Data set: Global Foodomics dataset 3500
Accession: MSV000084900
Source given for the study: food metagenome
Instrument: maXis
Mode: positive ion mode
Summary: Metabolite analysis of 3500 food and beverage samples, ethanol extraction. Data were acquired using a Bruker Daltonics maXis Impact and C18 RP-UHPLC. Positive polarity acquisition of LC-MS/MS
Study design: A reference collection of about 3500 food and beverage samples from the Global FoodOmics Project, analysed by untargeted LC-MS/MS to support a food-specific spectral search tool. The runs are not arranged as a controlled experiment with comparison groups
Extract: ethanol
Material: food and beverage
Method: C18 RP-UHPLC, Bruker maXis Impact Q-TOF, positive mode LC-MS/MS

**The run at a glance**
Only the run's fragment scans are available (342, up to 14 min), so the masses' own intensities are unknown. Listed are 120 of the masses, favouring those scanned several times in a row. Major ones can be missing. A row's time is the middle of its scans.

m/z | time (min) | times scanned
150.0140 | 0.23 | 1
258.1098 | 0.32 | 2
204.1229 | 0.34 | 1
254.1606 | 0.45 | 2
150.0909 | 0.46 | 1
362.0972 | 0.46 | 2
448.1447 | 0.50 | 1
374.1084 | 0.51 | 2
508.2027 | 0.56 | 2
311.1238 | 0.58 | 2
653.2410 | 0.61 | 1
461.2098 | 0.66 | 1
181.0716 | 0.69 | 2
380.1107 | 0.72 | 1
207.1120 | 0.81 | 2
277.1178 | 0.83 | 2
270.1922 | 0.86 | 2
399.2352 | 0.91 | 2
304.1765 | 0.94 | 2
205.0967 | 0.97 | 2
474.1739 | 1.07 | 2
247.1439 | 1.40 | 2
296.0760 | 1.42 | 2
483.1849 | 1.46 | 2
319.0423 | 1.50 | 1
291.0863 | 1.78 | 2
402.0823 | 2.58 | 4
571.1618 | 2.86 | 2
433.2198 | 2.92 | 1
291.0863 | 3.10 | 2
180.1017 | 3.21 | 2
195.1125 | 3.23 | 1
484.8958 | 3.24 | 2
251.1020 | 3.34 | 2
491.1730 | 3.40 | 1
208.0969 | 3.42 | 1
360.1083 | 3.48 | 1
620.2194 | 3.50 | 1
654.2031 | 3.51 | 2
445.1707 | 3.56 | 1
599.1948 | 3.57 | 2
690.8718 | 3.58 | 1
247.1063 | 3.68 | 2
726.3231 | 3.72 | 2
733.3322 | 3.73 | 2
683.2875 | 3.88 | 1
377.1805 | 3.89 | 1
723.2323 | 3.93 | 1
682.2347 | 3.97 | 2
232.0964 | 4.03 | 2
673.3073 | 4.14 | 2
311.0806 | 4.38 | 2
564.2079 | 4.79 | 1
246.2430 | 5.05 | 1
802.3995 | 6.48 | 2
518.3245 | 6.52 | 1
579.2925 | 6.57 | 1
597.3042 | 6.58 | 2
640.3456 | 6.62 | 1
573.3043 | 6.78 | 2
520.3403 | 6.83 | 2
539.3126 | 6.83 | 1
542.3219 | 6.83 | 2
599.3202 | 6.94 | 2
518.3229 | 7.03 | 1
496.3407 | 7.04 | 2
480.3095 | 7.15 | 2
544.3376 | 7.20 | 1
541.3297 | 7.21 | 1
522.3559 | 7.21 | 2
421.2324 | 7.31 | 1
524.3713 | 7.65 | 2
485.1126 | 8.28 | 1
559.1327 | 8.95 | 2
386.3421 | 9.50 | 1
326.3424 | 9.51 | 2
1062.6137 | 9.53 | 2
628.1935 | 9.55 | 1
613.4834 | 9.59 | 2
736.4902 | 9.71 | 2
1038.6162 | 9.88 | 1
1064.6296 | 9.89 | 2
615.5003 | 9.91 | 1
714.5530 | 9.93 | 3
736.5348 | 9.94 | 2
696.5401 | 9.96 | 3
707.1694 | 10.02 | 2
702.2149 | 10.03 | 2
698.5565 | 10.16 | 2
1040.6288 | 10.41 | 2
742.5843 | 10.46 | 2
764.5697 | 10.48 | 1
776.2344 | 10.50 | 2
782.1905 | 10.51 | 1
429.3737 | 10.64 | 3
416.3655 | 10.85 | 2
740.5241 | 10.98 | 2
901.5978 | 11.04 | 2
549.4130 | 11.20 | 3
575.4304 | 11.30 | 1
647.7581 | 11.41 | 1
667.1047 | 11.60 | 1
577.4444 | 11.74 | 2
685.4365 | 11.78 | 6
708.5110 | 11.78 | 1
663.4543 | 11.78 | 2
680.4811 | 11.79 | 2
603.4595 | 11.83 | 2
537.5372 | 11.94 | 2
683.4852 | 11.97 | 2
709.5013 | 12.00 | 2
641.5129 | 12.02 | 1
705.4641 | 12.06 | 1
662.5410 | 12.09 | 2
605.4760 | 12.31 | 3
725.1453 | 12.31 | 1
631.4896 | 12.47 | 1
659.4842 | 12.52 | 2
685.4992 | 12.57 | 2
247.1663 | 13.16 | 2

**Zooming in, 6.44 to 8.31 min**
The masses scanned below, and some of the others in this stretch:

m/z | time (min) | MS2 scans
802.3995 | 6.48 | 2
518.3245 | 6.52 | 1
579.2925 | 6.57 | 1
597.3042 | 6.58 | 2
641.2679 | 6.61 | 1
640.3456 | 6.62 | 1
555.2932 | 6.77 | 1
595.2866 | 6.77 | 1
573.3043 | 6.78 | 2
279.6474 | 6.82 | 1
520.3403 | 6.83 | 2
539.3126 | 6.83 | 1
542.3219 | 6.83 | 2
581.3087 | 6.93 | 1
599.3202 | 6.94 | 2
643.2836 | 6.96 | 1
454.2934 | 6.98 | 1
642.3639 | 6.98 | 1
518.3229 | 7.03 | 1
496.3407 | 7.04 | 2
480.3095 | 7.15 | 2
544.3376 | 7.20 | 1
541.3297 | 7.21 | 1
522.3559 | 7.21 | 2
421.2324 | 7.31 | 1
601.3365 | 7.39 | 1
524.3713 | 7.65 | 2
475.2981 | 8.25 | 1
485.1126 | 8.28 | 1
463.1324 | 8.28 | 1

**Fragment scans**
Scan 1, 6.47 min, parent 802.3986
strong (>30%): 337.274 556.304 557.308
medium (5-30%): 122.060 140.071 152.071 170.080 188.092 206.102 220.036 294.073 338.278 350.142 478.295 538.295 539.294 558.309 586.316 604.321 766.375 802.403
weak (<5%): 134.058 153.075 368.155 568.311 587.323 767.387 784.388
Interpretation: Low-mass fragments fit 152.071 C8H10NO2+, 122.060 C7H8NO+.

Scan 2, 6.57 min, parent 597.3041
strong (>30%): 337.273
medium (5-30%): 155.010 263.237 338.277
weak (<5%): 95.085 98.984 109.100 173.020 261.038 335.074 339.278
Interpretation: Tentatively the lipid LPI 18:2 (C27H49O12P, [M+H]+). Estimated probability 0.67.
Peaks:
  337.273 C21H37O3+
  335.074 C9H20O11P+
  263.237 C18H31O+
  261.038 C13H9O6+
  173.020 C3H10O6P+
  155.010 C3H8O5P+
  98.984 H4O4P+

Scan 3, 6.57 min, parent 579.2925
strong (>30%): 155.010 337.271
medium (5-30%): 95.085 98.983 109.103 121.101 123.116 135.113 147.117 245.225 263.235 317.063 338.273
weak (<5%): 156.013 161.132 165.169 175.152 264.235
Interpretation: Comes out with scan 2, and the two masses fit one molecule, C27H49O12P, as [M+H]+ there and [M+H-H2O]+ here. So this ion is probably C27H48O11P+.
Peaks:
  337.271 C21H37O3+
  263.235 C18H31O+
  245.225 C18H29+
  161.132 C12H17+
  155.010 C3H8O5P+
  147.117 C11H15+
  123.116 C9H15+
  121.101 C9H13+
  98.983 H4O4P+
  95.085 C7H11+

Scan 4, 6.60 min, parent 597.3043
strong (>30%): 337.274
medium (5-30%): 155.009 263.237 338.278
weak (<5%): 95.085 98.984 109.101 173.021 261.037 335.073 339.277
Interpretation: Tentatively the lipid LPI 18:2 (C27H49O12P, [M+H]+). Estimated probability 0.67.
Peaks:
  337.274 C21H37O3+
  335.073 C9H20O11P+
  263.237 C18H31O+
  155.009 C3H8O5P+
  98.984 H4O4P+
  95.085 C7H11+

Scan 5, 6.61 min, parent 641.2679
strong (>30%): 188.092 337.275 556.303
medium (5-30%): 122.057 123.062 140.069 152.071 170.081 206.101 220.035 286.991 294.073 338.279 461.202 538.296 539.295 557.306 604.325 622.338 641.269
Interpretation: Comes out with scan 2, and the two masses fit one molecule, C27H49O12P, as [M+H]+ there and [M+2Na-H]+ here. From this scan alone: Losses from the precursor: C6H12O6 to 461.202. Low-mass fragments fit 170.081 C8H12NO3+, 152.071 C8H10NO2+.

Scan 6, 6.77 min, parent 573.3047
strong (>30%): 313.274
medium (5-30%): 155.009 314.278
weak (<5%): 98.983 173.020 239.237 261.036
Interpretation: Probably LPI 16:0, C25H49O12P, as [M+H]+. Estimated probability 0.90.
Peaks:
  313.274 C19H37O3+
  239.237 C16H31O+
  173.020 C3H10O6P+
  155.009 C3H8O5P+

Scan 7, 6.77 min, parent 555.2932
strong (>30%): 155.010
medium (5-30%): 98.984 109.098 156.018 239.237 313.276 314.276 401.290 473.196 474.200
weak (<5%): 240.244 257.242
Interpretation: Probably LPI 16:0, C25H49O12P, as [M+H-H2O]+. Estimated probability 0.74.
Peaks:
  401.290 C22H41O6+
  239.237 C16H31O+
  155.010 C3H8O5P+
  98.984 H4O4P+

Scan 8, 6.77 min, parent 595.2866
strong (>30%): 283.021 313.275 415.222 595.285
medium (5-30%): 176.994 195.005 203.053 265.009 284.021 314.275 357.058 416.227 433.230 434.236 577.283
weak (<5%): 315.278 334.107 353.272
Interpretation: Appears at about the same time as scan 6, and the two masses fit one molecule, C25H49O12P, as [M+H]+ there and [M+Na]+ here. Tentatively the lipid LPI 16:0 (C25H49O12P, [M+Na]+). A better scan would help confirm this. Estimated probability 0.65.
Peaks:
  595.285 C25H49NaO12P+ (precursor)
  433.230 C19H39NaO7P+
  415.222 C19H37NaO6P+
  357.058 C11H18O11P+
  313.275 C19H37O3+
  203.053 C6H12NaO6+

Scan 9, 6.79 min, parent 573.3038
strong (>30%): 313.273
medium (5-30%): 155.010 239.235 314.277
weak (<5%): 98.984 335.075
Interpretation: Probably LPI 16:0, C25H49O12P, as [M+H]+. Estimated probability 0.90.
Peaks:
  313.273 C19H37O3+
  239.235 C16H31O+
  155.010 C3H8O5P+
  98.984 H4O4P+

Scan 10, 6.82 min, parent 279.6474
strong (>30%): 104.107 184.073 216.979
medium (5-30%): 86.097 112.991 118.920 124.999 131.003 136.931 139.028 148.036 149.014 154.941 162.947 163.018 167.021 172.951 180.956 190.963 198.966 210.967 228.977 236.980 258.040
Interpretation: Likely inorganic or metal-containing ion. A better scan would help confirm this. Estimated probability 0.67.

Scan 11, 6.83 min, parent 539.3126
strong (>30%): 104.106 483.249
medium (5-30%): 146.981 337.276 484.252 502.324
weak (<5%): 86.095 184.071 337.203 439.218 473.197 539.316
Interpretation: Losses from the precursor: C4H8 to 483.249. Low-mass fragments fit 104.106 C5H14NO+. Often a marker: 104.106 (choline); isomers are possible.

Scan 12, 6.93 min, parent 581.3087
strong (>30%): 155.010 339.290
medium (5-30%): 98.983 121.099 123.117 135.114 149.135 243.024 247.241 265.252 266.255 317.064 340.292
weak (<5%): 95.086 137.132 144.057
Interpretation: Tentatively the lipid LPI 18:1 (C27H51O12P, [M+H-H2O]+). Estimated probability 0.53.
Peaks:
  265.252 C18H33O+
  247.241 C18H31+
  243.024 C6H12O8P+
  155.010 C3H8O5P+
  137.132 C10H17+
  123.117 C9H15+
  98.983 H4O4P+
  95.086 C7H11+

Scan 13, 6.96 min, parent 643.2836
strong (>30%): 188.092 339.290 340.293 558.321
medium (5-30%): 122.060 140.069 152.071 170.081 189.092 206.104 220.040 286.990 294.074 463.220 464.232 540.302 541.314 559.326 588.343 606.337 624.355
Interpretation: Losses from the precursor: C6H12O6 to 463.220. Low-mass fragments fit 152.071 C8H10NO2+, 122.060 C7H8NO+.

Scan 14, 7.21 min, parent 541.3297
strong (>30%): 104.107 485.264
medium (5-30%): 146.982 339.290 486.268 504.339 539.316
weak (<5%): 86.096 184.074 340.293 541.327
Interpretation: Losses from the precursor: C4H8 to 485.264. Low-mass fragments fit 104.107 C5H14NO+. Often a marker: 104.107 (choline); isomers are possible.

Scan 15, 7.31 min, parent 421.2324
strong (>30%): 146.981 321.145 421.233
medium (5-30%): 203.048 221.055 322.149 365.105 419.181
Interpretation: Likely formula C18H39O7P ([M+Na]+, ion C18H39NaO7P+).

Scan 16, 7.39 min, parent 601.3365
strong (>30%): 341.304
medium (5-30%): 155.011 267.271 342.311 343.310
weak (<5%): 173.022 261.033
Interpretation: Probably LPI 18:0, C27H53O12P, as [M+H]+. Estimated probability 0.78.
Peaks:
  341.304 C21H41O3+
  155.011 C3H8O5P+

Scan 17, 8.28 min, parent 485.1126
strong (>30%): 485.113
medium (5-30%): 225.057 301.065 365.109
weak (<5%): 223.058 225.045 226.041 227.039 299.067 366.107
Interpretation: Composition C23H21F3N2NaO3S+; not identified further. This ion alone may not settle the call. Estimated probability 0.90.
Peaks:
  485.113 C23H21F3N2NaO3S+ (precursor)
  225.057 C11H13O3S+

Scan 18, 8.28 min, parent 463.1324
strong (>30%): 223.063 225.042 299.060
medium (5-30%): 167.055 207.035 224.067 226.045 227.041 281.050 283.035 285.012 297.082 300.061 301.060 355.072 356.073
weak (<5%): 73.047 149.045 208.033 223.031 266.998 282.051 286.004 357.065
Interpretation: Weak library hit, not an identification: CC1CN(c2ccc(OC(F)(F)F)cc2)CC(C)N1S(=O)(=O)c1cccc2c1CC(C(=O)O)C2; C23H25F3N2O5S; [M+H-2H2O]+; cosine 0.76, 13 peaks.

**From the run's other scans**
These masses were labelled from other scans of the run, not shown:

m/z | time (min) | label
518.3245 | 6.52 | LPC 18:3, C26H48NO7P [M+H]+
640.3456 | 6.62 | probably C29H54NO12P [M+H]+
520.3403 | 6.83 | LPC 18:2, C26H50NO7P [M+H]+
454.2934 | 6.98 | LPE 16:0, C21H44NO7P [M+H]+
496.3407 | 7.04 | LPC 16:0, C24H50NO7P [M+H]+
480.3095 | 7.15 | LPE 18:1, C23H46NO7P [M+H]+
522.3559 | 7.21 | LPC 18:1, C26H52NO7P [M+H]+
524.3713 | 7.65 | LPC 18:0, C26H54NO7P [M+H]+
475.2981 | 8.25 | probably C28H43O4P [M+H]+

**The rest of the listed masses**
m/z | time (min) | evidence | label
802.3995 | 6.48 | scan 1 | unknown
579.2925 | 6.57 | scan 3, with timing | probably [M+H-H2O]+ of the molecule that gives 597.3042 (tentatively LPI 18:2)
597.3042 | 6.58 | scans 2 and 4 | tentatively LPI 18:2, C27H49O12P [M+H]+
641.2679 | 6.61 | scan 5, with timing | probably [M+2Na-H]+ of the molecule that gives 597.3042 (tentatively LPI 18:2)
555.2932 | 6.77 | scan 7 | likely LPI 16:0, C25H49O12P [M+H-H2O]+
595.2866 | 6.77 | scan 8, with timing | probably [M+Na]+ of the molecule that gives 573.3043 (likely LPI 16:0)
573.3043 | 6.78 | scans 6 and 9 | likely LPI 16:0, C25H49O12P [M+H]+
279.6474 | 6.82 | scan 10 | probably an inorganic or metal-containing ion
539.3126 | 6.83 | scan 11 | unknown
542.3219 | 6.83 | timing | probably [M+Na]+ of the molecule that gives 520.3403 (LPC 18:2)
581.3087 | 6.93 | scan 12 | tentatively LPI 18:1, C27H51O12P [M+H-H2O]+
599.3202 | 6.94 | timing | probably [M+H]+ of the molecule that gives 581.3087 (tentatively LPI 18:1)
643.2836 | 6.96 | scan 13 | unknown
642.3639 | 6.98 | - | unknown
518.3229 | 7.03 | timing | probably [M+Na]+ of the molecule that gives 496.3407 (LPC 16:0)
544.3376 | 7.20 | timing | probably [M+Na]+ of the molecule that gives 522.3559 (LPC 18:1)
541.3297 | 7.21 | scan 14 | unknown
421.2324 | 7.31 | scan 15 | probably C18H39O7P [M+Na]+
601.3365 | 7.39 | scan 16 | likely LPI 18:0, C27H53O12P [M+H]+
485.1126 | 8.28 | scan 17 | probably C23H21F3N2NaO3S+
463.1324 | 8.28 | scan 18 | unknown

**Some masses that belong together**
- At 6.58 min, 3 masses probably come from one molecule, tentatively LPI 18:2 (C27H49O12P): 597.3042 [M+H]+, 579.2925 [M+H-H2O]+ and 641.2679 [M+2Na-H]+.
- At 6.78 min, 2 masses probably come from one molecule, likely LPI 16:0 (C25H49O12P): 573.3043 [M+H]+ and 595.2866 [M+Na]+.
- At 6.83 min, 2 masses probably come from one molecule, LPC 18:2 (C26H50NO7P): 520.3403 [M+H]+ and 542.3219 [M+Na]+.
- At 6.93 min, 2 masses probably come from one molecule, tentatively LPI 18:1 (C27H51O12P): 581.3087 [M+H-H2O]+ and 599.3202 [M+H]+.
- At 7.04 min, 2 masses probably come from one molecule, LPC 16:0 (C24H50NO7P): 496.3407 [M+H]+ and 518.3229 [M+Na]+.
- At 7.21 min, 2 masses probably come from one molecule, LPC 18:1 (C26H52NO7P): 522.3559 [M+H]+ and 544.3376 [M+Na]+.